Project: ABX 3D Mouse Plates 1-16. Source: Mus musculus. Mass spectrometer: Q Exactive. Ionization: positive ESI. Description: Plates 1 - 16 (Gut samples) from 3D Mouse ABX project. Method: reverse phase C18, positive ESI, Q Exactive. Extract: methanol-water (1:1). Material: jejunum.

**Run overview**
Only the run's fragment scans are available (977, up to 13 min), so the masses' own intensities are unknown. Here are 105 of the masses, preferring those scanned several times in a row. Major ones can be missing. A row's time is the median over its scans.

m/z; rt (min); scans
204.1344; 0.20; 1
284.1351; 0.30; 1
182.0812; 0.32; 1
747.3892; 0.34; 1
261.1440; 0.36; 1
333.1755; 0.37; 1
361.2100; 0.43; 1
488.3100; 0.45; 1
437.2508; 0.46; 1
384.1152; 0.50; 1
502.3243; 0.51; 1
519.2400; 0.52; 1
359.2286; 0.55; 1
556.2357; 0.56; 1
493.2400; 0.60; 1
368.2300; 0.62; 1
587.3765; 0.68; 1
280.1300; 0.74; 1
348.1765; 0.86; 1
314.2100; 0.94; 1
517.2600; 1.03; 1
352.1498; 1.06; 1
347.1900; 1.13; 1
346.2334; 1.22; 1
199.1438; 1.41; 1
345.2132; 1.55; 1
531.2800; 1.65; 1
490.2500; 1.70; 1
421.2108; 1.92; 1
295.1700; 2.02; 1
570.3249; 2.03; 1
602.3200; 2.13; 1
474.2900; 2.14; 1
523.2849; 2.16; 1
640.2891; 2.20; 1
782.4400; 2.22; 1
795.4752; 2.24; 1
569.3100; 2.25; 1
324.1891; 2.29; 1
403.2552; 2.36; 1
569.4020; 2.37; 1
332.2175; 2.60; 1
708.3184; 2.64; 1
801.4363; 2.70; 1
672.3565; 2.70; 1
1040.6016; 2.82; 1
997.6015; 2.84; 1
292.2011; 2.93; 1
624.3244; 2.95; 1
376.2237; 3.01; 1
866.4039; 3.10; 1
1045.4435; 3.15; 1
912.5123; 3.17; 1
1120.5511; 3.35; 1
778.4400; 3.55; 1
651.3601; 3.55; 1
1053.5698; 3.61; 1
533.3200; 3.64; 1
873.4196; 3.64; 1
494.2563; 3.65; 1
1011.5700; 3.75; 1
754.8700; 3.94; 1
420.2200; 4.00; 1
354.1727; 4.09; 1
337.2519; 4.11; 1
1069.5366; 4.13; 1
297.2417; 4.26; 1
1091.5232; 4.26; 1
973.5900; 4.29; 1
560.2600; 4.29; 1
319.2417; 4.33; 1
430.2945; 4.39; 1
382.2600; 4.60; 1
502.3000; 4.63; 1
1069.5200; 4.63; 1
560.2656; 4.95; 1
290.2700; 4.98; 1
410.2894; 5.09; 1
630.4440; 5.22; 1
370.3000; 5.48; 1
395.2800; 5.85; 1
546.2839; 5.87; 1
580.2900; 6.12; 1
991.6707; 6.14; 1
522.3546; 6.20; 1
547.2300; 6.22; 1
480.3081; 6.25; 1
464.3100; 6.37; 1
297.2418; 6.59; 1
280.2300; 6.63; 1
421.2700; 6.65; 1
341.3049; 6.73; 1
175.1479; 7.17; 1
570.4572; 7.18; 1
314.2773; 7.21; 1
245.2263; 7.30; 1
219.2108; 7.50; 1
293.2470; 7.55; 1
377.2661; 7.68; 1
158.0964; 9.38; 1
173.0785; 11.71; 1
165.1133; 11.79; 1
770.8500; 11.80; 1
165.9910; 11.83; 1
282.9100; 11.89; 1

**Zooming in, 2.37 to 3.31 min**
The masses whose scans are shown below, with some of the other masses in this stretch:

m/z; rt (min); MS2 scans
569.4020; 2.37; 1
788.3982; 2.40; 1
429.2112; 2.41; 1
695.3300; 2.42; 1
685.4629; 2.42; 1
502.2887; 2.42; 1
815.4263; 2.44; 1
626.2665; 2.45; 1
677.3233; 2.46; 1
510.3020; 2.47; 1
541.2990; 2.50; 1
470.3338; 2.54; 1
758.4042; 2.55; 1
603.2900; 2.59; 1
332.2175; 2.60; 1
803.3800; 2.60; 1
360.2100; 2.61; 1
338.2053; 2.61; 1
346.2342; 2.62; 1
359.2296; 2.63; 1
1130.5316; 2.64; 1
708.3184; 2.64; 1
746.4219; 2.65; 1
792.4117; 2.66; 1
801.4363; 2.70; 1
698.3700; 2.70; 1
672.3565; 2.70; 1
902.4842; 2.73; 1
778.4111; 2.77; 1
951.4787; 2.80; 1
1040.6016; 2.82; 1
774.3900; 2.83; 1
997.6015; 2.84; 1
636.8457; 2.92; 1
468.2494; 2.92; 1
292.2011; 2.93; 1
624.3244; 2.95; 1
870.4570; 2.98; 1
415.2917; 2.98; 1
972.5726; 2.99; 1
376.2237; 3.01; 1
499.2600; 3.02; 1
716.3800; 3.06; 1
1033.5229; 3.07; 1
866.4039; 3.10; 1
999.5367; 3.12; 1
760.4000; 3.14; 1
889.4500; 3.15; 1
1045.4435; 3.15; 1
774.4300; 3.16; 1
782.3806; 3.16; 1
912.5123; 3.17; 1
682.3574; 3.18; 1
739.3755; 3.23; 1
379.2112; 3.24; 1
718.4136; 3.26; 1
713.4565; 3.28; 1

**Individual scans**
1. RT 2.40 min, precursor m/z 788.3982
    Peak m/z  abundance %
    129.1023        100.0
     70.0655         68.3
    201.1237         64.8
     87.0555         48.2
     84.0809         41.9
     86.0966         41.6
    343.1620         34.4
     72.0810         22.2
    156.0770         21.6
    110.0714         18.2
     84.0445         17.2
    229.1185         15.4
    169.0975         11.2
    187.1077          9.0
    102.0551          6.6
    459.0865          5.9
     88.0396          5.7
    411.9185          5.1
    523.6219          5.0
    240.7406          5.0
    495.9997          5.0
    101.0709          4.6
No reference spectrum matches. No formula scored well. By mass alone: 169.0975 C8H13N2O2+, 156.0770 C6H10N3O2+, 110.0714 C5H8N3+, 102.0551 C4H8NO2+, 88.0396 C3H6NO2+, 87.0555 C3H7N2O+, 86.0966 C5H12N+, 84.0809 C5H10N+, 84.0445 C4H6NO+, 72.0810 C4H10N+, 70.0655 C4H8N+. Commonly read as 110.0714 (histidine immonium), 86.0966 (leucine or isoleucine immonium), 84.0809 (lysine or pipecolate immonium), though other structures fit.

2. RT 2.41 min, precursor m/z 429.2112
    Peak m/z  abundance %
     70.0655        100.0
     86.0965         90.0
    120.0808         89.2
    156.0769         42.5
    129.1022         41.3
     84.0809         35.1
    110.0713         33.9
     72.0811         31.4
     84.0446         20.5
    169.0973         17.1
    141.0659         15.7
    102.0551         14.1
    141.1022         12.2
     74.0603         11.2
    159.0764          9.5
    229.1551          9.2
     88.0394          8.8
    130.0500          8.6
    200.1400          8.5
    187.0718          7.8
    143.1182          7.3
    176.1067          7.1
Ion formula probably C20H30N4NaO5+. This ion alone may not settle the call.
Fragment ions: 70.0655 C4H8N+; 72.0811 C4H10N+; 74.0603 C3H8NO+; 84.0446 C4H6NO+; 84.0809 C5H10N+; 86.0965 C5H12N+; 88.0394 C3H6NO2+; 102.0551 C4H8NO2+; 110.0713 C5H8N3+; 120.0808 C8H10N+; 130.0500 C5H8NO3+; 141.0659 C6H9N2O2+; 141.1022 C7H13N2O+; 143.1182 C7H15N2O+; 156.0769 C6H10N3O2+; 159.0764 C6H11N2O3+; 169.0973 C8H13N2O2+; 176.1067 C11H14NO+; 187.0718 C7H11N2O4+; 200.1400 C9H18N3O2+; 229.1551 C11H21N2O3+

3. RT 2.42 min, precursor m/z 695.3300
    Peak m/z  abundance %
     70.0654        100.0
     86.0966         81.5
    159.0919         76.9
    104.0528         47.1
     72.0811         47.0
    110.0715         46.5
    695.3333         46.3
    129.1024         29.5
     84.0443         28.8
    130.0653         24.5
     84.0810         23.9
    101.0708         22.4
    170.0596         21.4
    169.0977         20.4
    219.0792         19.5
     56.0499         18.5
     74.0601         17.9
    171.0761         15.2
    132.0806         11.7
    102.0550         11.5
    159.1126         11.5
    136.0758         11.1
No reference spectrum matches. No formula scored well. By mass alone: 171.0761 C7H11N2O3+, 159.1126 C7H15N2O2+, 159.0919 C10H11N2+, 136.0758 C8H10NO+, 132.0806 C9H10N+, 130.0653 C9H8N+, 110.0715 C5H8N3+, 102.0550 C4H8NO2+, 101.0708 C4H9N2O+, 86.0966 C5H12N+, 84.0810 C5H10N+, 84.0443 C4H6NO+, 74.0601 C3H8NO+, 72.0811 C4H10N+, 70.0654 C4H8N+, 56.0499 C3H6N+. Commonly read as 159.0919 (tryptophan immonium), 130.0653 (indole methylene), 110.0715 (histidine immonium), though other structures fit.

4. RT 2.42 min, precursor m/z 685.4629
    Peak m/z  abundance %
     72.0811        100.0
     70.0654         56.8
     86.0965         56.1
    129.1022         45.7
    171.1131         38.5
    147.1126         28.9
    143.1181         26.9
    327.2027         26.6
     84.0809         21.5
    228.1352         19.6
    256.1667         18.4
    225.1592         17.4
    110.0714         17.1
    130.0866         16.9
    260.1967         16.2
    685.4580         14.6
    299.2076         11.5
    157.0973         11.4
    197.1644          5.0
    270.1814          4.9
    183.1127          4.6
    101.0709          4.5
C32H61N8O8+; most likely C32H60N8O8 as [M+H]+. No structure assigned.
Fragment ions: 70.0654 C4H8N+; 72.0811 C4H10N+; 84.0809 C5H10N+; 86.0965 C5H12N+; 101.0709 C4H9N2O+; 110.0714 C5H8N3+; 130.0866 C6H12NO2+; 143.1181 C7H15N2O+; 147.1126 C6H15N2O2+; 157.0973 C7H13N2O2+; 171.1131 C8H15N2O2+; 183.1127 C9H15N2O2+; 197.1644 C11H21N2O+; 225.1592 C12H21N2O2+; 228.1352 C10H18N3O3+; 260.1967 C12H26N3O3+; 270.1814 C13H24N3O3+; 299.2076 C14H27N4O3+; 685.4580 precursor

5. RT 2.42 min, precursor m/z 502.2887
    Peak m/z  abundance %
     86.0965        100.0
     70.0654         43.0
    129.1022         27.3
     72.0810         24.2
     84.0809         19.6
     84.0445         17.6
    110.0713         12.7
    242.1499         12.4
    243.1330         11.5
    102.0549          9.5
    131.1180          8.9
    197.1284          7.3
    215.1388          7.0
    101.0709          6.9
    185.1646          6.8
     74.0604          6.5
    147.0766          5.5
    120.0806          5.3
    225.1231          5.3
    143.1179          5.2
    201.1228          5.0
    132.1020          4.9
Ion formula probably C22H40N5O8+.
Fragment ions: 70.0654 C4H8N+; 72.0810 C4H10N+; 74.0604 C3H8NO+; 84.0445 C4H6NO+; 84.0809 C5H10N+; 86.0965 C5H12N+; 101.0709 C4H9N2O+; 102.0549 C4H8NO2+; 110.0713 C5H8N3+; 120.0806 C8H10N+; 131.1180 C6H15N2O+; 132.1020 C6H14NO2+; 143.1179 C7H15N2O+; 147.0766 C5H11N2O3+; 185.1646 C10H21N2O+; 197.1284 C10H17N2O2+; 201.1228 C9H17N2O3+; 215.1388 C10H19N2O3+; 225.1231 C11H17N2O3+; 242.1499 C11H20N3O3+

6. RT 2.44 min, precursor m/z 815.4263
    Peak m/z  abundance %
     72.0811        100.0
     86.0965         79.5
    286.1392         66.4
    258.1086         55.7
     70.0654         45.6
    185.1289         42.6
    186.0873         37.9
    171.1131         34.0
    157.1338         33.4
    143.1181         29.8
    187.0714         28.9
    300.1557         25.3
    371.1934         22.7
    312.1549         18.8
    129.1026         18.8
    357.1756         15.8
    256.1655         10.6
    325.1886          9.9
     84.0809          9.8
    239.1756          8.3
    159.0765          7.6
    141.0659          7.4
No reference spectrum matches. No formula scored well. By mass alone: 171.1131 C8H15N2O2+, 159.0765 C6H11N2O3+, 157.1338 C8H17N2O+, 143.1181 C7H15N2O+, 141.0659 C6H9N2O2+, 86.0965 C5H12N+, 84.0809 C5H10N+, 72.0811 C4H10N+, 70.0654 C4H8N+. Commonly read as 86.0965 (leucine or isoleucine immonium), 70.0654 (proline immonium), though other structures fit.

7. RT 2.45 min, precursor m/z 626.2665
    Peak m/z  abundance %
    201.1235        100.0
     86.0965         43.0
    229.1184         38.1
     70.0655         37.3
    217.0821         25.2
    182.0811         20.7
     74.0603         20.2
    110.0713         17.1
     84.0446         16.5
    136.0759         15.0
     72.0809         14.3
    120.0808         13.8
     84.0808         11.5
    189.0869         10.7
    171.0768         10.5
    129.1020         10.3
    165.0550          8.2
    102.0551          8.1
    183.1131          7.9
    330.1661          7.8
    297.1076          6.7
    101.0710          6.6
Tentatively CC(C)CC(NC(=O)C(N)CC(=O)O)C(=O)NC(C(=O)NC(CC(=O)O)C(=O)NC(Cc1ccc(O)cc1)C(=O)O)C(C)O or a related isomer (C27H39N5O12, [M+H]+). Class: Polypeptides.
Fragment ions: 70.0655 C4H8N+; 72.0809 C4H10N+; 74.0603 C3H8NO+; 84.0446 C4H6NO+; 84.0808 C5H10N+; 86.0965 C5H12N+; 101.0710 C4H9N2O+; 102.0551 C4H8NO2+; 110.0713 C5H8N3+; 120.0808 C8H10N+; 136.0759 C8H10NO+; 165.0550 C9H9O3+; 171.0768 C7H11N2O3+; 182.0811 C9H12NO3+; 183.1131 C9H15N2O2+; 189.0869 C7H13N2O4+; 201.1235 C9H17N2O3+; 217.0821 C8H13N2O5+; 229.1184 C10H17N2O4+; 297.1076 C13H17N2O6+; 330.1661 C14H24N3O6+

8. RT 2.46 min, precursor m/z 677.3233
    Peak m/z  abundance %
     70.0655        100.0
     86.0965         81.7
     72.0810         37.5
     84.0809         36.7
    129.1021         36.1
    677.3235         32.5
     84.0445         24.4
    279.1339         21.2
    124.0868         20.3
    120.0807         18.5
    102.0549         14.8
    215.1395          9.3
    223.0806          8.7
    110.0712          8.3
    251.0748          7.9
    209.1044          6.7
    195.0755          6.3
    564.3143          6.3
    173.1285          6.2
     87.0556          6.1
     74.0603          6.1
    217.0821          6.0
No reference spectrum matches. Ranked ion formulas (unconfirmed): C29H49N4O14+ 0.21. By mass alone: 173.1285 C8H17N2O2+, 124.0868 C6H10N3+, 120.0807 C8H10N+, 110.0712 C5H8N3+, 102.0549 C4H8NO2+, 87.0556 C3H7N2O+, 86.0965 C5H12N+, 84.0809 C5H10N+, 84.0445 C4H6NO+, 74.0603 C3H8NO+, 72.0810 C4H10N+, 70.0655 C4H8N+. Commonly read as 120.0807 (phenylalanine immonium), 86.0965 (leucine or isoleucine immonium), 84.0809 (lysine or pipecolate immonium), though other structures fit.

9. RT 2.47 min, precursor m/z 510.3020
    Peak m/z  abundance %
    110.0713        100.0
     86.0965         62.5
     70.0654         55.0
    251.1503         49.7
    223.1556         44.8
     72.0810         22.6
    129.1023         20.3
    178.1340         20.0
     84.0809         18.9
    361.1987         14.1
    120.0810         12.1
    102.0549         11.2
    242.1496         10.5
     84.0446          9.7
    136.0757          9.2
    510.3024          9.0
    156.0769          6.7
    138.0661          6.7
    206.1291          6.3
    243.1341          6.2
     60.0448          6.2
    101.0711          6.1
Ion formula probably C23H40N7O6+. This scan alone may not settle the call.
Fragment ions: 60.0448 C2H6NO+; 70.0654 C4H8N+; 72.0810 C4H10N+; 84.0446 C4H6NO+; 84.0809 C5H10N+; 86.0965 C5H12N+; 101.0711 C4H9N2O+; 102.0549 C4H8NO2+; 110.0713 C5H8N3+; 120.0810 C8H10N+; 136.0757 C8H10NO+; 138.0661 C6H8N3O+; 156.0769 C6H10N3O2+; 178.1340 C10H16N3+; 206.1291 C11H16N3O+; 223.1556 C11H19N4O+; 242.1496 C11H20N3O3+; 243.1341 C11H19N2O4+; 251.1503 C12H19N4O2+; 361.1987 C17H25N6O3+; 510.3024 precursor

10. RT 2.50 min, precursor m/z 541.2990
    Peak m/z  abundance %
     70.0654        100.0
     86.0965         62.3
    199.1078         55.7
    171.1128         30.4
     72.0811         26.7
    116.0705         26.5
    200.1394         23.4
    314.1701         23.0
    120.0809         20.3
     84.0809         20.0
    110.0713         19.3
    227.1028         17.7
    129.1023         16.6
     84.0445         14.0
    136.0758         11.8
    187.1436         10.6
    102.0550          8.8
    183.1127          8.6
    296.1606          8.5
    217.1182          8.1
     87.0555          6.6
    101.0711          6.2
C24H41N6O8+; most likely C24H40N6O8 as [M+H]+. No structure assigned.
Fragment ions: 70.0654 C4H8N+; 72.0811 C4H10N+; 84.0445 C4H6NO+; 84.0809 C5H10N+; 86.0965 C5H12N+; 87.0555 C3H7N2O+; 101.0711 C4H9N2O+; 102.0550 C4H8NO2+; 110.0713 C5H8N3+; 116.0705 C5H10NO2+; 120.0809 C8H10N+; 136.0758 C8H10NO+; 171.1128 C8H15N2O2+; 183.1127 C9H15N2O2+; 187.1436 C9H19N2O2+; 199.1078 C9H15N2O3+; 200.1394 C9H18N3O2+; 217.1182 C9H17N2O4+; 227.1028 C10H15N2O4+; 296.1606 C14H22N3O4+

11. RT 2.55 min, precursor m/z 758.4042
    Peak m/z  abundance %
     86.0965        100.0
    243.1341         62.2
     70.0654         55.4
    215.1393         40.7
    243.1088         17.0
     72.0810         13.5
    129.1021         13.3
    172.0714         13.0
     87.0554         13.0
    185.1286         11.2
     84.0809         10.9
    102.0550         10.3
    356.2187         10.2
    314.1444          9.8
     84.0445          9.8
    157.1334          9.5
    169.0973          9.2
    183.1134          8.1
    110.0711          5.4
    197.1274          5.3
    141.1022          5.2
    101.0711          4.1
C32H56N9O12+; most likely C32H55N9O12 as [M+H]+. No structure assigned.
Fragment ions: 70.0654 C4H8N+; 72.0810 C4H10N+; 84.0445 C4H6NO+; 84.0809 C5H10N+; 86.0965 C5H12N+; 87.0554 C3H7N2O+; 101.0711 C4H9N2O+; 102.0550 C4H8NO2+; 110.0711 C5H8N3+; 141.1022 C7H13N2O+; 157.1334 C8H17N2O+; 169.0973 C8H13N2O2+; 172.0714 C6H10N3O3+; 183.1134 C9H15N2O2+; 185.1286 C9H17N2O2+; 215.1393 C10H19N2O3+; 243.1088 C9H15N4O4+; 243.1341 C11H19N2O4+; 314.1444 C11H24NO9+

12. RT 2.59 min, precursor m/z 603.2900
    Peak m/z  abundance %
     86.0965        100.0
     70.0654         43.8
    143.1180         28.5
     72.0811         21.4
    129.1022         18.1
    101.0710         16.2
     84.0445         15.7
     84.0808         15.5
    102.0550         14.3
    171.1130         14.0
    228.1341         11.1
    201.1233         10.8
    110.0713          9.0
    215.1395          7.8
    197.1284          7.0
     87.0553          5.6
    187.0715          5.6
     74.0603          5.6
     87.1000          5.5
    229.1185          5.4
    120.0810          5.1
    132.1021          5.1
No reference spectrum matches. No formula scored well. By mass alone: 171.1130 C8H15N2O2+, 143.1180 C7H15N2O+, 132.1021 C6H14NO2+, 120.0810 C8H10N+, 110.0713 C5H8N3+, 102.0550 C4H8NO2+, 101.0710 C4H9N2O+, 87.0553 C3H7N2O+, 86.0965 C5H12N+, 84.0808 C5H10N+, 84.0445 C4H6NO+, 74.0603 C3H8NO+, 72.0811 C4H10N+, 70.0654 C4H8N+. Commonly read as 86.0965 (leucine or isoleucine immonium), 84.0808 (lysine or pipecolate immonium), 84.0445 (glutamate or glutamine fragment), though other structures fit.

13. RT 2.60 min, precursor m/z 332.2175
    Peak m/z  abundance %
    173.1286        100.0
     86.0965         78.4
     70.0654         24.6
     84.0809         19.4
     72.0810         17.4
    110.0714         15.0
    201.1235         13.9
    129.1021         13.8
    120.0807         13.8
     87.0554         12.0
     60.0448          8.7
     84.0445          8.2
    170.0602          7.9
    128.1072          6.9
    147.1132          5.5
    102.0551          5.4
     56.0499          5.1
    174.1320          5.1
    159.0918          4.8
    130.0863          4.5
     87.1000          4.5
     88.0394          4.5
C15H30N3O5+; most likely C15H29N3O5 as [M+H]+. No structure assigned.
Fragment ions: 56.0499 C3H6N+; 60.0448 C2H6NO+; 70.0654 C4H8N+; 72.0810 C4H10N+; 84.0445 C4H6NO+; 84.0809 C5H10N+; 86.0965 C5H12N+; 87.0554 C3H7N2O+; 88.0394 C3H6NO2+; 102.0551 C4H8NO2+; 110.0714 C5H8N3+; 120.0807 C8H10N+; 128.1072 C7H14NO+; 130.0863 C6H12NO2+; 147.1132 C6H15N2O2+; 159.0918 C10H11N2+; 170.0602 C11H8NO+; 173.1286 C8H17N2O2+; 201.1235 C9H17N2O3+

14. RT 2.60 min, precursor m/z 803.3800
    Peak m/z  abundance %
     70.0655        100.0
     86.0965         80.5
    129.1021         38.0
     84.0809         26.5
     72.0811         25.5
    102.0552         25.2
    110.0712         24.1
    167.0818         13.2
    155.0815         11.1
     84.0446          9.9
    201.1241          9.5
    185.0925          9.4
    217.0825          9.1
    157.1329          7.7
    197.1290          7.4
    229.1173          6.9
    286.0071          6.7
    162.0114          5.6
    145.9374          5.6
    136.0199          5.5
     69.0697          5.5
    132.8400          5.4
Ion formula probably C33H55N8O15+. Class: Polypeptides. This scan alone may not settle the call.
Fragment ions: 69.0697 C5H9+; 70.0655 C4H8N+; 72.0811 C4H10N+; 84.0446 C4H6NO+; 84.0809 C5H10N+; 86.0965 C5H12N+; 102.0552 C4H8NO2+; 110.0712 C5H8N3+; 155.0815 C7H11N2O2+; 157.1329 C8H17N2O+; 167.0818 C8H11N2O2+; 185.0925 C8H13N2O3+; 197.1290 C10H17N2O2+; 201.1241 C9H17N2O3+

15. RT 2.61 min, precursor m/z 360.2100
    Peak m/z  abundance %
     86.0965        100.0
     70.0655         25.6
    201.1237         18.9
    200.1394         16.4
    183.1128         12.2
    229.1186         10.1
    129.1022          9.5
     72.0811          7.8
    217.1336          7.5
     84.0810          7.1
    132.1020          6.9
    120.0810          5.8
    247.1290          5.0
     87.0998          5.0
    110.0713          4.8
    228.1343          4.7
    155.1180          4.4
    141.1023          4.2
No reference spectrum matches. No formula scored well. By mass alone: 132.1020 C6H14NO2+, 120.0810 C8H10N+, 86.0965 C5H12N+, 84.0810 C5H10N+, 72.0811 C4H10N+, 70.0655 C4H8N+. Commonly read as 86.0965 (leucine or isoleucine immonium), 70.0655 (proline immonium), though other structures fit.

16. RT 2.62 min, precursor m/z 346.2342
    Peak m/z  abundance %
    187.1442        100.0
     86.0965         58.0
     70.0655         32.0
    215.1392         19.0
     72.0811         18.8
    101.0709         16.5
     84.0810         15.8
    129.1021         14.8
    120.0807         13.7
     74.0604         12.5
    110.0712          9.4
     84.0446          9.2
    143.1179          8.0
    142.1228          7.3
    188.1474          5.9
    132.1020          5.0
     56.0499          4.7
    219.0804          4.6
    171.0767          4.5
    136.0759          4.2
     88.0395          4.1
C16H32N3O5+; most likely C16H31N3O5 as [M+H]+. No structure assigned. Class: Polypeptides.
Ranked candidates for C16H31N3O5 [M+H]+: Thr-Ile-Ile, CCC(C)C(NC(=O)C(NC(=O)C(N)C(C)O)C(C)CC)C(=O)O, p=18%; Thr-Leu-Ile, CCC(C)C(NC(=O)C(CC(C)C)NC(=O)C(N)C(C)O)C(=O)O, p=5%; Thr-Ile-Leu, CCC(C)C(NC(=O)C(N)C(C)O)C(=O)NC(CC(C)C)C(=O)O, p=4%; something else, p=73%
Fragment ions: 56.0499 C3H6N+; 70.0655 C4H8N+; 72.0811 C4H10N+; 74.0604 C3H8NO+; 84.0446 C4H6NO+; 84.0810 C5H10N+; 86.0965 C5H12N+; 88.0395 C3H6NO2+; 101.0709 C4H9N2O+; 110.0712 C5H8N3+; 120.0807 C8H10N+; 132.1020 C6H14NO2+; 136.0759 C8H10NO+; 142.1228 C8H16NO+; 143.1179 C7H15N2O+; 171.0767 C7H11N2O3+; 187.1442 C9H19N2O2+; 215.1392 C10H19N2O3+

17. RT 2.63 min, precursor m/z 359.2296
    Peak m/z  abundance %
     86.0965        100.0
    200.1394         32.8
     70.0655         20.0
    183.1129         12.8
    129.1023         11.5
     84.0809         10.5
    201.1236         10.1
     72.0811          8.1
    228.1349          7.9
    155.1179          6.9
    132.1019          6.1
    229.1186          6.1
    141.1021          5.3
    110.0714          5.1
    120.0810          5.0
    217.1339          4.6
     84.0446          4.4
Tentatively Asn-Leu-Ile, CCC(C)C(NC(=O)C(CC(C)C)NC(=O)C(N)CC(N)=O)C(=O)O or a related isomer (C16H30N4O5, [M+H]+). Class: Polypeptides.
Fragment ions: 70.0655 C4H8N+; 72.0811 C4H10N+; 84.0446 C4H6NO+; 84.0809 C5H10N+; 86.0965 C5H12N+; 110.0714 C5H8N3+; 120.0810 C8H10N+; 132.1019 C6H14NO2+; 141.1021 C7H13N2O+; 155.1179 C8H15N2O+; 183.1129 C9H15N2O2+; 200.1394 C9H18N3O2+; 201.1236 C9H17N2O3+; 217.1339 C13H17N2O+; 228.1349 C10H18N3O3+; 229.1186 C10H17N2O4+

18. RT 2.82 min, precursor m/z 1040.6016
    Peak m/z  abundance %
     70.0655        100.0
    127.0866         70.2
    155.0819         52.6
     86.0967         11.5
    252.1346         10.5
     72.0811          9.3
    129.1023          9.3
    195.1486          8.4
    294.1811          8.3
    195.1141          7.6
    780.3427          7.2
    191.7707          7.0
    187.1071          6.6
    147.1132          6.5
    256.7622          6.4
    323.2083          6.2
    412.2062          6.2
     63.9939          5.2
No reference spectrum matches. No formula scored well. By mass alone: 155.0819 C7H11N2O2+, 147.1132 C6H15N2O2+, 127.0866 C6H11N2O+, 86.0967 C5H12N+, 72.0811 C4H10N+, 70.0655 C4H8N+. Commonly read as 70.0655 (proline immonium), though other structures fit.

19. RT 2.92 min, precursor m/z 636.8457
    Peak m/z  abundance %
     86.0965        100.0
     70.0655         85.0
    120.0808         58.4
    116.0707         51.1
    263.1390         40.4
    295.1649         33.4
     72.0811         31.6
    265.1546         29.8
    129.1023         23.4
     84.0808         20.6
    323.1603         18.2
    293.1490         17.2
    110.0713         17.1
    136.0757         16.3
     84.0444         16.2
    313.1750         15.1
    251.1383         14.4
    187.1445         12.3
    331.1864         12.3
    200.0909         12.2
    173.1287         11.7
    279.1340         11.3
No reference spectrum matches. No formula scored well. By mass alone: 173.1287 C8H17N2O2+, 136.0757 C8H10NO+, 120.0808 C8H10N+, 116.0707 C5H10NO2+, 110.0713 C5H8N3+, 86.0965 C5H12N+, 84.0808 C5H10N+, 84.0444 C4H6NO+, 72.0811 C4H10N+, 70.0655 C4H8N+. Commonly read as 136.0757 (tyrosine immonium), 120.0808 (phenylalanine immonium), 110.0713 (histidine immonium), though other structures fit.

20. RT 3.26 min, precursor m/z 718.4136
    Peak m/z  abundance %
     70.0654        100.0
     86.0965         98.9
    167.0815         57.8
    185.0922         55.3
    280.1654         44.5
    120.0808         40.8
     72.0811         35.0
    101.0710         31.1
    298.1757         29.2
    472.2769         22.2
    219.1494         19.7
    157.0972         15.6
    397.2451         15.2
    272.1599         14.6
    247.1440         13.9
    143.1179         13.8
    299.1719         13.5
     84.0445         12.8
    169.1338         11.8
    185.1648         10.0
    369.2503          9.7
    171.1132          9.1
C35H56N7O9+; most likely C35H55N7O9 as [M+H]+. No structure assigned.
Fragment ions: 70.0654 C4H8N+; 72.0811 C4H10N+; 84.0445 C4H6NO+; 86.0965 C5H12N+; 101.0710 C4H9N2O+; 120.0808 C8H10N+; 143.1179 C7H15N2O+; 157.0972 C7H13N2O2+; 167.0815 C8H11N2O2+; 169.1338 C9H17N2O+; 171.1132 C8H15N2O2+; 185.0922 C8H13N2O3+; 185.1648 C10H21N2O+; 219.1494 C13H19N2O+; 247.1440 C14H19N2O2+; 272.1599 C12H22N3O4+; 280.1654 C14H22N3O3+; 298.1757 C14H24N3O4+; 299.1719 C13H23N4O4+; 369.2503 C18H33N4O4+; 472.2769 C21H38N5O7+

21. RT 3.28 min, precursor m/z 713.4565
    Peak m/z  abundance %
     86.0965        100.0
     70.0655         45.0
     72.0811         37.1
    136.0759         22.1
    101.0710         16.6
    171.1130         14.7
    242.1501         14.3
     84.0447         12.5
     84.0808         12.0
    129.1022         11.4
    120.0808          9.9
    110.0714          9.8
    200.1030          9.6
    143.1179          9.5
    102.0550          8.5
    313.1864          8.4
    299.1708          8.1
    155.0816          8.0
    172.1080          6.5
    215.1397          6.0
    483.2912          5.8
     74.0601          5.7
Ion formula probably C33H61N8O9+.
Fragment ions: 70.0655 C4H8N+; 72.0811 C4H10N+; 74.0601 C3H8NO+; 84.0447 C4H6NO+; 84.0808 C5H10N+; 86.0965 C5H12N+; 101.0710 C4H9N2O+; 102.0550 C4H8NO2+; 110.0714 C5H8N3+; 120.0808 C8H10N+; 136.0759 C8H10NO+; 143.1179 C7H15N2O+; 155.0816 C7H11N2O2+; 171.1130 C8H15N2O2+; 172.1080 C7H14N3O2+; 200.1030 C8H14N3O3+; 215.1397 C10H19N2O3+; 242.1501 C11H20N3O3+; 483.2912 C22H39N6O6+

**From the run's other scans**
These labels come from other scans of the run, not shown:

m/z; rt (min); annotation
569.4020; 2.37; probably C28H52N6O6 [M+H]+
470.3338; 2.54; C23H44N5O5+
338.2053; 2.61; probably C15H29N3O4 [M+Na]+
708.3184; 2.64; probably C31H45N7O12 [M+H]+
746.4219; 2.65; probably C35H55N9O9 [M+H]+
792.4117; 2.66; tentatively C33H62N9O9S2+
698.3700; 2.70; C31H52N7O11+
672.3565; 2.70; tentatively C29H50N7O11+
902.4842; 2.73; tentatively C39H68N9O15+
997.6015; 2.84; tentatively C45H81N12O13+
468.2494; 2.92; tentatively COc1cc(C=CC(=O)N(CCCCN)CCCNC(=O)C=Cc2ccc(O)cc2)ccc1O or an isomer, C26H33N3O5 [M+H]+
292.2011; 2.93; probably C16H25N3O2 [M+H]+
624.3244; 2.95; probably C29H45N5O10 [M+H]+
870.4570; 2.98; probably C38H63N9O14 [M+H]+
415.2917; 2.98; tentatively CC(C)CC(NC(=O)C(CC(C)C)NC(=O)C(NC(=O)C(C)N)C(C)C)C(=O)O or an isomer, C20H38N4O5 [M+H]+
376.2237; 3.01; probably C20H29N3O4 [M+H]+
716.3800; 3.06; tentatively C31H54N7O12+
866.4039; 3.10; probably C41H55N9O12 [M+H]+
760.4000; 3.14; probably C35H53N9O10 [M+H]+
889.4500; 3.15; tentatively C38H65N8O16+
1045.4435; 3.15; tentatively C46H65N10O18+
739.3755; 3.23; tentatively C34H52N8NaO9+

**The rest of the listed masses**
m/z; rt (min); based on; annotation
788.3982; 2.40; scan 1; no label
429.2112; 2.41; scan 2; tentatively C20H30N4NaO5+
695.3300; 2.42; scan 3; no label
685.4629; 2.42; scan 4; probably C32H60N8O8 [M+H]+
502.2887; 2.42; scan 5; tentatively C22H40N5O8+
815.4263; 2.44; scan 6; no label
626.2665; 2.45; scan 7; tentatively CC(C)CC(NC(=O)C(N)CC(=O)O)C(=O)NC(C(=O)NC(CC(=O)O)C(=O)NC(Cc1ccc(O)cc1)C(=O)O)C(C)O or an isomer, C27H39N5O12 [M+H]+
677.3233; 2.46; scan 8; no label
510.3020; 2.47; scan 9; tentatively C23H40N7O6+
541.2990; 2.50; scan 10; probably C24H40N6O8 [M+H]+
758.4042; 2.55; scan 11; probably C32H55N9O12 [M+H]+
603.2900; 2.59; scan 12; no label
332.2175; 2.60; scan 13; probably C15H29N3O5 [M+H]+
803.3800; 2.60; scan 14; tentatively C33H55N8O15+
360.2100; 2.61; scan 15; no label
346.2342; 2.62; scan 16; probably C16H31N3O5 [M+H]+
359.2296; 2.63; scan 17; tentatively Asn-Leu-Ile or an isomer, C16H30N4O5 [M+H]+
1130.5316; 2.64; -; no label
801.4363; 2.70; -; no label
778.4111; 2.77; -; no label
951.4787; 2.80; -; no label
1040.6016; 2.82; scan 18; no label
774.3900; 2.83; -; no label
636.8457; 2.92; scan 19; no label
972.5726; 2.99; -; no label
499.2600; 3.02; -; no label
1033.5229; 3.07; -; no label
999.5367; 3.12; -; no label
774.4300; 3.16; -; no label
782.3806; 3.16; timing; probably [M+Na]+ of the molecule that gives 760.4000 (C35H53N9O10)
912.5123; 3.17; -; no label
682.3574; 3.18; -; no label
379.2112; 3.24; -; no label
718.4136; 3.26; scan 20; probably C35H55N7O9 [M+H]+
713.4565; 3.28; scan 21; tentatively C33H61N8O9+

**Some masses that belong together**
- At 3.14 min, 2 masses probably come from one molecule, C35H53N9O10: 760.4000 [M+H]+ and 782.3806 [M+Na]+.